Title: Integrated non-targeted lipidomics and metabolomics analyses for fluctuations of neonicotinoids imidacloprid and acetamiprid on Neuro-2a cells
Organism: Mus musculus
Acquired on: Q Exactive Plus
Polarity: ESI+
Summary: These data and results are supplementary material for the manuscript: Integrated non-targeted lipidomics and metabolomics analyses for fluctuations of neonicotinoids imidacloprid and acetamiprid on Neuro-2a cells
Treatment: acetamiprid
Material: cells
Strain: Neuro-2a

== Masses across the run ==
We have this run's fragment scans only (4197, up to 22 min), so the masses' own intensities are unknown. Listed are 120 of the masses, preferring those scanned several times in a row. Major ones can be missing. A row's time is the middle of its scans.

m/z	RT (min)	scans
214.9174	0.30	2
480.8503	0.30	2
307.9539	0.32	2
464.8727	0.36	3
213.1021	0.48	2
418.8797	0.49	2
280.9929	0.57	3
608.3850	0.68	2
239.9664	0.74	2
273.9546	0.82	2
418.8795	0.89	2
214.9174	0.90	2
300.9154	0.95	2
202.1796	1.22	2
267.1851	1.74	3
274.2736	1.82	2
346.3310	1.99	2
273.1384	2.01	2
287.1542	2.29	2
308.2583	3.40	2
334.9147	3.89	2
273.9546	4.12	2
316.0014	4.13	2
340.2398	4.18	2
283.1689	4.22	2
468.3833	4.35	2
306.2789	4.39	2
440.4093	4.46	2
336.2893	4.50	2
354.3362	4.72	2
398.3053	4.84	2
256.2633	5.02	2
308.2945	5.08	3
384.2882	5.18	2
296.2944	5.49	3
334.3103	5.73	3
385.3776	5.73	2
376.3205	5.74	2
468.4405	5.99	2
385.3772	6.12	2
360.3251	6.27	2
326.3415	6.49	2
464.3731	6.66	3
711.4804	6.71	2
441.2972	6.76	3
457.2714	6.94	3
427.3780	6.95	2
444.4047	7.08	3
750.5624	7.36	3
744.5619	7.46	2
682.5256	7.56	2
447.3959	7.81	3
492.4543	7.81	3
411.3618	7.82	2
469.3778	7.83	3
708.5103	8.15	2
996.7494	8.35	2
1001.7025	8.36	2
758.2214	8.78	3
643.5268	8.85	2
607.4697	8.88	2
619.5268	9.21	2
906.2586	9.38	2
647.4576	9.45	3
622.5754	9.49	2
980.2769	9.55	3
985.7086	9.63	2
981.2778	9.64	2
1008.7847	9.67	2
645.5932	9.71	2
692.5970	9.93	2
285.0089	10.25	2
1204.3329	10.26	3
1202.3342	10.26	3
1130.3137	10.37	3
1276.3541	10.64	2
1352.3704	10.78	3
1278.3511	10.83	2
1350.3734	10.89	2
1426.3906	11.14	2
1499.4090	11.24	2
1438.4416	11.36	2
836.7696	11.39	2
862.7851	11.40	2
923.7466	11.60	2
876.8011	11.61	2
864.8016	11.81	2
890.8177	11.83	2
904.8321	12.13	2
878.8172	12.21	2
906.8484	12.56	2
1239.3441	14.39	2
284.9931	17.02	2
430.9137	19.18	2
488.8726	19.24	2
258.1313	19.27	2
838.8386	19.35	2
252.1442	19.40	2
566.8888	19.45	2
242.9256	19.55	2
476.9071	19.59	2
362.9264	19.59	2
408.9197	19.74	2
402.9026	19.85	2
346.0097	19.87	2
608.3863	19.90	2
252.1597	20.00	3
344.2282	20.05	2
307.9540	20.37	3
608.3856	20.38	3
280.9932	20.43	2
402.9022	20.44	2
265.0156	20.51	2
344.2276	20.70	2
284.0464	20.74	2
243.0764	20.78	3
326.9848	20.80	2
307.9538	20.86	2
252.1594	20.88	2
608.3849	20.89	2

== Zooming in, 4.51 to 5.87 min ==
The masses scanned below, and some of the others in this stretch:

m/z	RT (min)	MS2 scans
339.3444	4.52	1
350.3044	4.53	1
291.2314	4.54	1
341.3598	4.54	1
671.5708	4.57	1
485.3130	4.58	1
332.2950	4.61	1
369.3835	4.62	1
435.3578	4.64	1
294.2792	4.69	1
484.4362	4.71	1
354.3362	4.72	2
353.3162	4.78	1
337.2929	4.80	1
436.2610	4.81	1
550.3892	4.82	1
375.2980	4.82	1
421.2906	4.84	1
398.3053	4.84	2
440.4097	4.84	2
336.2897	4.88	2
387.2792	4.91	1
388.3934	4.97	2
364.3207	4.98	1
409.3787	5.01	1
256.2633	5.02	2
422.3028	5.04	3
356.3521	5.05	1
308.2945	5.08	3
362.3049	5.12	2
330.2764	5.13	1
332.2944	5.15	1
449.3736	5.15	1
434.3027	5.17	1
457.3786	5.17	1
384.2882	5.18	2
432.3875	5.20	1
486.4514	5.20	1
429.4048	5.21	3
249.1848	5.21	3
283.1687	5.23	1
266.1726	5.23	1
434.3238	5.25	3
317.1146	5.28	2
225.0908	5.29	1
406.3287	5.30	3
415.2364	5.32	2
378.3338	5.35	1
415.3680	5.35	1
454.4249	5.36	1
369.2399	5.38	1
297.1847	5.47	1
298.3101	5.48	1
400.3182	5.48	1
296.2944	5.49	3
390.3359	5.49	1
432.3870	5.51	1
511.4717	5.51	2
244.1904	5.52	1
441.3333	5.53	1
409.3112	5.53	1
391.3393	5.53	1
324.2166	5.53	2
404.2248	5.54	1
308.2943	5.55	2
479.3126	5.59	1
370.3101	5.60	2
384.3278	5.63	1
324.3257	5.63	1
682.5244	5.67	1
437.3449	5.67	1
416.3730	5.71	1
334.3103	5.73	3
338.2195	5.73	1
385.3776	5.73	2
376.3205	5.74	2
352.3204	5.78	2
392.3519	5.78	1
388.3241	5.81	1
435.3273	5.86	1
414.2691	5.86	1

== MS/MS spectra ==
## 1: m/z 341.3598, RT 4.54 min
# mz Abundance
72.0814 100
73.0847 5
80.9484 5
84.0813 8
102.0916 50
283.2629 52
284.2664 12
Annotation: Low-mass fragments fit 102.0916 C5H12NO+, 84.0813 C5H10N+, 72.0814 C4H10N+.

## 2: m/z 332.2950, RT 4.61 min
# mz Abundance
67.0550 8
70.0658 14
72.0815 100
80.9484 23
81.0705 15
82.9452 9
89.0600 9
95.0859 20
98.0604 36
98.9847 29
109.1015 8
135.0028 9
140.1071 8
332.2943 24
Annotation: Tentatively the lipid FA 18:3 amide of pyrrolidine (C22H37NO, [M+H]+).
Peak assignments:
332.2943 precursor
140.1071 C8H14NO+
109.1015 C8H13+
98.0604 C5H8NO+
95.0859 C7H11+
81.0705 C6H9+
72.0815 C4H10N+
70.0658 C4H8N+
67.0550 C5H7+

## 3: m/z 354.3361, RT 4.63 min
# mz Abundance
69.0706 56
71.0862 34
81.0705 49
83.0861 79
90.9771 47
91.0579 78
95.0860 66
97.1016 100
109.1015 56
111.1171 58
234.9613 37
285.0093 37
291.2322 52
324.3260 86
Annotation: Composition C22H44NO2+; not identified further.
Peak assignments:
324.3260 C21H42NO+
111.1171 C8H15+
109.1015 C8H13+
97.1016 C7H13+
95.0860 C7H11+
83.0861 C6H11+
81.0705 C6H9+
71.0862 C5H11+
69.0706 C5H9+

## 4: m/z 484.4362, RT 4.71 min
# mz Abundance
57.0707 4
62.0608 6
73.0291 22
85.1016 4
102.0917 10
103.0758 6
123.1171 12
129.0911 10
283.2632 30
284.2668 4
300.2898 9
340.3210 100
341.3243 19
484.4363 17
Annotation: Best ion formula, uncertain: C29H58NO4+.
Peak assignments:
484.4363 precursor
340.3210 C21H42NO2+
300.2898 C18H38NO2+
283.2632 C18H35O2+
129.0911 C7H13O2+
103.0758 C5H11O2+
102.0917 C5H12NO+
85.1016 C6H13+
73.0291 C3H5O2+
62.0608 C2H8NO+
57.0707 C4H9+

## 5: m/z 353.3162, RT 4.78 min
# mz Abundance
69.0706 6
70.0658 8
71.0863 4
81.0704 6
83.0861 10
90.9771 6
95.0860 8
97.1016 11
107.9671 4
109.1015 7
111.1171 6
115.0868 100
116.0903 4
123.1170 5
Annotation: Best ion formula, uncertain: C21H41N2O2+.
Peak assignments:
115.0868 C5H11N2O+
111.1171 C8H15+
109.1015 C8H13+
97.1016 C7H13+
95.0860 C7H11+
83.0861 C6H11+
81.0704 C6H9+
70.0658 C4H8N+
69.0706 C5H9+

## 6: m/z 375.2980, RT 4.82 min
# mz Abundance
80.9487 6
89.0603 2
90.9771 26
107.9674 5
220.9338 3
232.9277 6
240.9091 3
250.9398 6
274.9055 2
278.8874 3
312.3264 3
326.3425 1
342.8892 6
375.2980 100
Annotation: Best ion formula, uncertain: C21H40N2NaO2+. Another ion of the same compound would help confirm this.

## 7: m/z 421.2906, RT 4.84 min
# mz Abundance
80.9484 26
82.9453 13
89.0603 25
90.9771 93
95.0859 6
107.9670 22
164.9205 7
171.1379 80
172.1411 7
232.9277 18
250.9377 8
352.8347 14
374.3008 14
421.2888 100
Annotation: Low-mass fragments fit 95.0859 C7H11+, 89.0603 C4H9O2+. Often a marker: 89.0603 (polyethylene glycol unit); isomers are possible.

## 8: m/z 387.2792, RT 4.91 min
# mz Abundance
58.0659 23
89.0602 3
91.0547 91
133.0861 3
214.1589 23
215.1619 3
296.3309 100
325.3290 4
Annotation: Low-mass fragments fit 91.0547 C7H7+, 58.0659 C3H8N+. Often a marker: 91.0547 (benzyl or tropylium); isomers are possible.

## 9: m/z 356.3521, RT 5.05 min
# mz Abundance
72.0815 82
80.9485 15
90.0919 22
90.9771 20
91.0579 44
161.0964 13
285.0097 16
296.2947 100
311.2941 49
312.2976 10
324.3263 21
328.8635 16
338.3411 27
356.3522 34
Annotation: Composition C22H46NO2+; not identified further.
Peak assignments:
356.3522 precursor
338.3411 C22H44NO+
324.3263 C21H42NO+
311.2941 C20H39O2+
296.2947 C19H38NO+
90.0919 C4H12NO+
72.0815 C4H10N+

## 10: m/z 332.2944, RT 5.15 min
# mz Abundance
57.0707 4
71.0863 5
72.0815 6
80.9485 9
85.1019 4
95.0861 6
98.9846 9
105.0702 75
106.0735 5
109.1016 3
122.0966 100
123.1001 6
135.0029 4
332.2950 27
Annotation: Likely formula C22H37NO ([M+H]+, ion C22H38NO+). Class: Fatty Acyls.
Peak assignments:
332.2950 precursor
122.0966 C8H12N+
105.0702 C8H9+
95.0861 C7H11+
72.0815 C4H10N+
71.0863 C5H11+

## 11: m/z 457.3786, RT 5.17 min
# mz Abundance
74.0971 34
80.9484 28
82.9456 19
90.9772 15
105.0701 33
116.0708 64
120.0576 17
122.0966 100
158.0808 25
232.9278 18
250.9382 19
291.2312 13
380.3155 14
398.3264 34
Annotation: Low-mass fragments fit 122.0966 C8H12N+, 116.0708 C5H10NO2+, 105.0701 C8H9+, 74.0971 C4H12N+.

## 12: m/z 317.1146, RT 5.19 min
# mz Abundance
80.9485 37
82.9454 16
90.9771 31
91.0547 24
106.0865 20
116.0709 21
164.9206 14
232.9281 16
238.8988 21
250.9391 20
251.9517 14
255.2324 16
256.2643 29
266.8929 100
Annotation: Low-mass fragments fit 116.0709 C5H10NO2+, 106.0865 C4H12NO2+, 91.0547 C7H7+. Often a marker: 91.0547 (benzyl or tropylium); isomers are possible.

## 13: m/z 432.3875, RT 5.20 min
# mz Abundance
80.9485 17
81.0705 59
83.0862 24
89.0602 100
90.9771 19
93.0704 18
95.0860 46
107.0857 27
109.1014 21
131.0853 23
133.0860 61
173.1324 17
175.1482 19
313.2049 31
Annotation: Low-mass fragments fit 173.1324 C13H17+, 131.0853 C10H11+, 109.1014 C8H13+, 107.0857 C8H11+, 95.0860 C7H11+, 93.0704 C7H9+, 89.0602 C4H9O2+, 83.0862 C6H11+, 81.0705 C6H9+. Often a marker: 89.0602 (polyethylene glycol unit); isomers are possible.

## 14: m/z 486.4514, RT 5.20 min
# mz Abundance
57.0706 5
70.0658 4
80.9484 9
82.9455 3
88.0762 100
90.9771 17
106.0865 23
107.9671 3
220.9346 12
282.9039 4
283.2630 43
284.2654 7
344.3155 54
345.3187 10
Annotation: Best ion formula, uncertain: C29H60NO4+.
Peak assignments:
344.3155 C20H42NO3+
283.2630 C18H35O2+
106.0865 C4H12NO2+
88.0762 C4H10NO+
57.0706 C4H9+

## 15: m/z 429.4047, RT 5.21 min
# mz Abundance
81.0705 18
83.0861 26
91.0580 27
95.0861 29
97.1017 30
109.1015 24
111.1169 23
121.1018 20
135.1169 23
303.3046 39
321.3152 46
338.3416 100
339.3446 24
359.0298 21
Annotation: Best ion formula, uncertain: C25H53N2O3+. A better scan would help confirm this.
Peak assignments:
338.3416 C22H44NO+
321.3152 C22H41O+
303.3046 C22H39+
135.1169 C10H15+
121.1018 C9H13+
111.1169 C8H15+
109.1015 C8H13+
97.1017 C7H13+
95.0861 C7H11+
83.0861 C6H11+
81.0705 C6H9+

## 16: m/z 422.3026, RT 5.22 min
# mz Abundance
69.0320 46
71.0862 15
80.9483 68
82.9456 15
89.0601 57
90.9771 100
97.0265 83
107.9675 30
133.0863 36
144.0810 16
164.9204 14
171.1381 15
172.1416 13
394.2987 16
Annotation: Composition C23H45KNO3+; not identified further. Another ion of the same compound would help confirm this. Much of the strong signal is not assigned to this ion.

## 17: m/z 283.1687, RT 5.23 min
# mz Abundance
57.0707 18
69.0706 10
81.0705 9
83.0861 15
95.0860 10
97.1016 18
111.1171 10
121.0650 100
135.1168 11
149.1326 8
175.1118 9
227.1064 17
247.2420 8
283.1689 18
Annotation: Best ion formula, uncertain: C19H23O2+.
Peak assignments:
283.1689 precursor
227.1064 C15H15O2+
175.1118 C12H15O+
149.1326 C11H17+
135.1168 C10H15+
121.0650 C8H9O+
111.1171 C8H15+
97.1016 C7H13+
95.0860 C7H11+
83.0861 C6H11+
81.0705 C6H9+
69.0706 C5H9+
57.0707 C4H9+

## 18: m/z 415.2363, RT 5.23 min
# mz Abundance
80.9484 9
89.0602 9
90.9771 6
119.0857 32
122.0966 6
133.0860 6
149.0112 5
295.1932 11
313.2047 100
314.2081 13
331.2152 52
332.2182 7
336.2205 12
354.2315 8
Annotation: Low-mass fragments fit 133.0860 C6H13O3+, 122.0966 C8H12N+, 119.0857 C9H11+, 89.0602 C4H9O2+.

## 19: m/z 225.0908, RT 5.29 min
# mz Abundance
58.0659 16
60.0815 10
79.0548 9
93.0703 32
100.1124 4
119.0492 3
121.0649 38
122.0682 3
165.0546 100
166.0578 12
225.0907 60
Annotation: Best ion formula, uncertain: C15H13O2+. This spectrum alone may not be enough to confirm it.

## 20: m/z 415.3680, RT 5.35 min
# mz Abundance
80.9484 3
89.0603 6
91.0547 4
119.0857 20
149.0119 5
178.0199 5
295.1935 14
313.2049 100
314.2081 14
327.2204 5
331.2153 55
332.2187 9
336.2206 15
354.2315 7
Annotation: Low-mass fragments fit 119.0857 C9H11+, 89.0603 C4H9O2+.

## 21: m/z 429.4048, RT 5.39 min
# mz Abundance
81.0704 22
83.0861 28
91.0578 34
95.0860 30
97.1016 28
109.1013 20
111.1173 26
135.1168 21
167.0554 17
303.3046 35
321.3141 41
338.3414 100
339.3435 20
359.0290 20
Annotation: Best ion formula, uncertain: C25H53N2O3+. A better scan would help confirm this.
Peak assignments:
338.3414 C22H44NO+
303.3046 C22H39+
135.1168 C10H15+
111.1173 C8H15+
109.1013 C8H13+
97.1016 C7H13+
95.0860 C7H11+
83.0861 C6H11+
81.0704 C6H9+

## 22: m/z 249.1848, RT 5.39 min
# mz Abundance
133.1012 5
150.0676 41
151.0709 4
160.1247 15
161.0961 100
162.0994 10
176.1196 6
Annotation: Likely formula C16H24O2 ([M+H]+, ion C16H25O2+).
Peak assignments:
161.0961 C11H13O+
160.1247 C12H16+•
150.0676 C9H10O2+•
133.1012 C10H13+

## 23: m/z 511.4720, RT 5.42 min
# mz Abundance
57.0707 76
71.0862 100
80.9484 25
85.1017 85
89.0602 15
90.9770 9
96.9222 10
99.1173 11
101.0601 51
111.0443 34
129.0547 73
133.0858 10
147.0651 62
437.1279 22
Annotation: Composition C32H63O4+; not identified further. Class: Fatty Acyls. A better scan would help confirm this.
Peak assignments:
147.0651 C6H11O4+
129.0547 C6H9O3+
111.0443 C6H7O2+
101.0601 C5H9O2+
99.1173 C7H15+
85.1017 C6H13+
71.0862 C5H11+
57.0707 C4H9+

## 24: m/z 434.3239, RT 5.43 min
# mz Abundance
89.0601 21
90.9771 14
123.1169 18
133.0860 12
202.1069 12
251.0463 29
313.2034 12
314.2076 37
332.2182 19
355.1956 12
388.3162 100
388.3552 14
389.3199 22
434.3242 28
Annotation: Best ion formula, uncertain: C26H44NO4+. This spectrum alone may not be enough to confirm it.

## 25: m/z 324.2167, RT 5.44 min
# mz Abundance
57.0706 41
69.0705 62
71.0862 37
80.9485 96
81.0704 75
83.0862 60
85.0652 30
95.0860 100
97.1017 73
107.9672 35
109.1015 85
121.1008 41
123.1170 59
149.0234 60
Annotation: Best ion formula, uncertain: C18H30NO4+.
Peak assignments:
149.0234 C8H5O3+
121.1008 C9H13+
109.1015 C8H13+
97.1017 C7H13+
95.0860 C7H11+
85.0652 C5H9O+
83.0862 C6H11+
81.0704 C6H9+
71.0862 C5H11+
69.0705 C5H9+
57.0706 C4H9+

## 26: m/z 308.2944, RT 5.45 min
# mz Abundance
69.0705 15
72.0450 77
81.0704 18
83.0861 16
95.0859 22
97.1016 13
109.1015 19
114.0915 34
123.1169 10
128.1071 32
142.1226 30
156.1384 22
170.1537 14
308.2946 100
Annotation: Tentatively the lipid FA 18:2 amide of dimethylamine (C20H37NO, [M+H]+).
Peak assignments:
308.2946 precursor
170.1537 C10H20NO+
156.1384 C9H18NO+
142.1226 C8H16NO+
128.1071 C7H14NO+
114.0915 C6H12NO+
109.1015 C8H13+
97.1016 C7H13+
95.0859 C7H11+
83.0861 C6H11+
81.0704 C6H9+
72.0450 C3H6NO+
69.0705 C5H9+

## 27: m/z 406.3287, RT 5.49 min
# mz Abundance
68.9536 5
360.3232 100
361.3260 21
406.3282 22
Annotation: Composition C23H45NNaO3+; not identified further. A better scan would help confirm this.
Chance of each structure for C23H45NO3 [M+Na]+:
Serinolamide A, CCCCCCCCCCCCCC=CCCC(=O)N(C)C(CO)COC: 0.21
11-(dodecanoylamino)undecanoic acid, CCCCCCCCCCCC(=O)NCCCCCCCCCCC(=O)O: 0.03
something else: 0.76
Peak assignments:
406.3282 precursor
360.3232 C22H43NNaO+

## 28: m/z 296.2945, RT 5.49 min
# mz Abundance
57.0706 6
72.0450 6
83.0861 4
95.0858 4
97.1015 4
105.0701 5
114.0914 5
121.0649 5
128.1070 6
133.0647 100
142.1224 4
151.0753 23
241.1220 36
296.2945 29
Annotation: Best ion formula, uncertain: C19H38NO+. A better scan would help confirm this.

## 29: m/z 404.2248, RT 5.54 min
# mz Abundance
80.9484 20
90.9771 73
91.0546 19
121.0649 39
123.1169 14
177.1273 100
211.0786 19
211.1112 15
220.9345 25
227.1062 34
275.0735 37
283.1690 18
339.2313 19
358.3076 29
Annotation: Low-mass fragments fit 121.0649 C8H9O+, 91.0546 C7H7+. Often a marker: 91.0546 (benzyl or tropylium); isomers are possible.

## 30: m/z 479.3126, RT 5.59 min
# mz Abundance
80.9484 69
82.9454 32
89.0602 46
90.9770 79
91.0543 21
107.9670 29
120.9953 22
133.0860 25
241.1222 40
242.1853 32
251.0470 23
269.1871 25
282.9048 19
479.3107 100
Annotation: Low-mass fragments fit 133.0860 C6H13O3+, 91.0543 C7H7+, 89.0602 C4H9O2+. Often a marker: 133.0860 (polyethylene glycol unit), 91.0543 (benzyl or tropylium), 89.0602 (polyethylene glycol unit); isomers are possible.

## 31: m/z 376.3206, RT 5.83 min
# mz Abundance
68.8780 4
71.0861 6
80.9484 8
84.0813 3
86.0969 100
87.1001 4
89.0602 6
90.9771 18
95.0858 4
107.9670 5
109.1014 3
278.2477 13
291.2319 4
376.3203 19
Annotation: Likely formula C24H41NO2 ([M+H]+, ion C24H42NO2+).
Peak assignments:
376.3203 precursor
291.2319 C19H31O2+
278.2477 C18H32NO+
86.0969 C5H12N+
71.0861 C5H11+

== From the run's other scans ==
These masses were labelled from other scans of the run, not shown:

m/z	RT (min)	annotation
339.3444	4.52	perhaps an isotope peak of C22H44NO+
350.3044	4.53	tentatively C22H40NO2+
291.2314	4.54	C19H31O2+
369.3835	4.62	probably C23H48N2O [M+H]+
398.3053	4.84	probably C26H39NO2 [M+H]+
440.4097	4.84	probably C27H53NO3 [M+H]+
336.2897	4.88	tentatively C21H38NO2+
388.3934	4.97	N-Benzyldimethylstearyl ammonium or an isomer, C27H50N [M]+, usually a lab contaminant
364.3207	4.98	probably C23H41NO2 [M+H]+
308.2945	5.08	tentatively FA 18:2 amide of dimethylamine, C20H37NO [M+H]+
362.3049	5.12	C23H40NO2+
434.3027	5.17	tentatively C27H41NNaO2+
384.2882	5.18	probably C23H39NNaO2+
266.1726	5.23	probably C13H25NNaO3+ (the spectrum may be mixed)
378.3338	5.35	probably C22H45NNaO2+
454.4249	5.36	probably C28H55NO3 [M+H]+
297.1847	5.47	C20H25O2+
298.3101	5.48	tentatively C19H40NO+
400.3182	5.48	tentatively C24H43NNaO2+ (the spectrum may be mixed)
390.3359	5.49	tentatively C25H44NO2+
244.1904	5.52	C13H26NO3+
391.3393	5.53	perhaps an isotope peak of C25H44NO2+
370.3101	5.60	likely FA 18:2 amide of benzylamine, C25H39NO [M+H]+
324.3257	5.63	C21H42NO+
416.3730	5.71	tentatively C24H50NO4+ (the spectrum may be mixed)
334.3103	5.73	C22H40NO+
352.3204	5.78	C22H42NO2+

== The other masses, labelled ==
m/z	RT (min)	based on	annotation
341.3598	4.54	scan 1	unlabelled
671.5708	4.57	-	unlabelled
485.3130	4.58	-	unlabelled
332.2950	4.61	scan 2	tentatively FA 18:3 amide of pyrrolidine, C22H37NO [M+H]+
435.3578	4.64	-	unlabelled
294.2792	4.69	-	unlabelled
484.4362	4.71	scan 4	tentatively C29H58NO4+
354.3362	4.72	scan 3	C22H44NO2+
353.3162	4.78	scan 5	tentatively C21H41N2O2+
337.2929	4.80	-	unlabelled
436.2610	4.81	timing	probably [M+K]+ of the molecule that gives 398.3053 (C26H39NO2)
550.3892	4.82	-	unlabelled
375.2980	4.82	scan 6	tentatively C21H40N2NaO2+
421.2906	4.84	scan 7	unlabelled
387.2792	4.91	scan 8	unlabelled
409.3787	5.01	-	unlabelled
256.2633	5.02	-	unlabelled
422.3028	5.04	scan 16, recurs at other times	probably C23H45KNO3+ (the spectrum may be mixed) (perhaps background, or a peak's tail)
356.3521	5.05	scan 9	C22H46NO2+
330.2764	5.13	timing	probably [M+Na]+ of the molecule that gives 308.2945 (tentatively FA 18:2 amide of dimethylamine)
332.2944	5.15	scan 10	probably C22H37NO [M+H]+
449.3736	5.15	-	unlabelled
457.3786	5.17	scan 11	unlabelled
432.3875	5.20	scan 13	unlabelled
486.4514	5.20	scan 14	tentatively C29H60NO4+
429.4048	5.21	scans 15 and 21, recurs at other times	tentatively C25H53N2O3+ (perhaps background, or a peak's tail)
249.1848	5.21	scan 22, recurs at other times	probably C16H24O2 [M+H]+ (perhaps background, or a peak's tail)
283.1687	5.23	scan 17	tentatively C19H23O2+
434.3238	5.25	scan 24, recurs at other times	tentatively C26H44NO4+ (perhaps background, or a peak's tail)
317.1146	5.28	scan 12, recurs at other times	unlabelled (perhaps background, or a peak's tail)
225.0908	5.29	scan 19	tentatively C15H13O2+
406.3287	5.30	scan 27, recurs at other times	probably C23H45NNaO3+ (perhaps background, or a peak's tail)
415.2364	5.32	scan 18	unlabelled
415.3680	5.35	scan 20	unlabelled
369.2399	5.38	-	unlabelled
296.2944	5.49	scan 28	tentatively C19H38NO+
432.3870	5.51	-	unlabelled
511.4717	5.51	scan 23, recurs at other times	probably C32H63O4+ (perhaps background, or a peak's tail)
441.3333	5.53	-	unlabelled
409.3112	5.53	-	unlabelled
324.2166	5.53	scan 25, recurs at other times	tentatively C18H30NO4+ (perhaps background, or a peak's tail)
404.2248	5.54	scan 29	unlabelled
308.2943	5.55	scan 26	tentatively FA 18:2 amide of dimethylamine, C20H37NO [M+H]+
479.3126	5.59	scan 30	unlabelled
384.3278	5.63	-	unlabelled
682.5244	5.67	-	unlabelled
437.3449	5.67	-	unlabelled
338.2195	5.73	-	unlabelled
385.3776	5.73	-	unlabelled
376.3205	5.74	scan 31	probably C24H41NO2 [M+H]+
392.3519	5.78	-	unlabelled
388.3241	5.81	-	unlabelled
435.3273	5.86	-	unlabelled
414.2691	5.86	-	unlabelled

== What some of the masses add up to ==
- At 4.84 min, 2 masses probably come from one molecule, C26H39NO2: 398.3053 [M+H]+ and 436.2610 [M+K]+.
- At 5.08 min, 2 masses probably come from one molecule, tentatively FA 18:2 amide of dimethylamine (C20H37NO): 308.2945 [M+H]+ and 330.2764 [M+Na]+.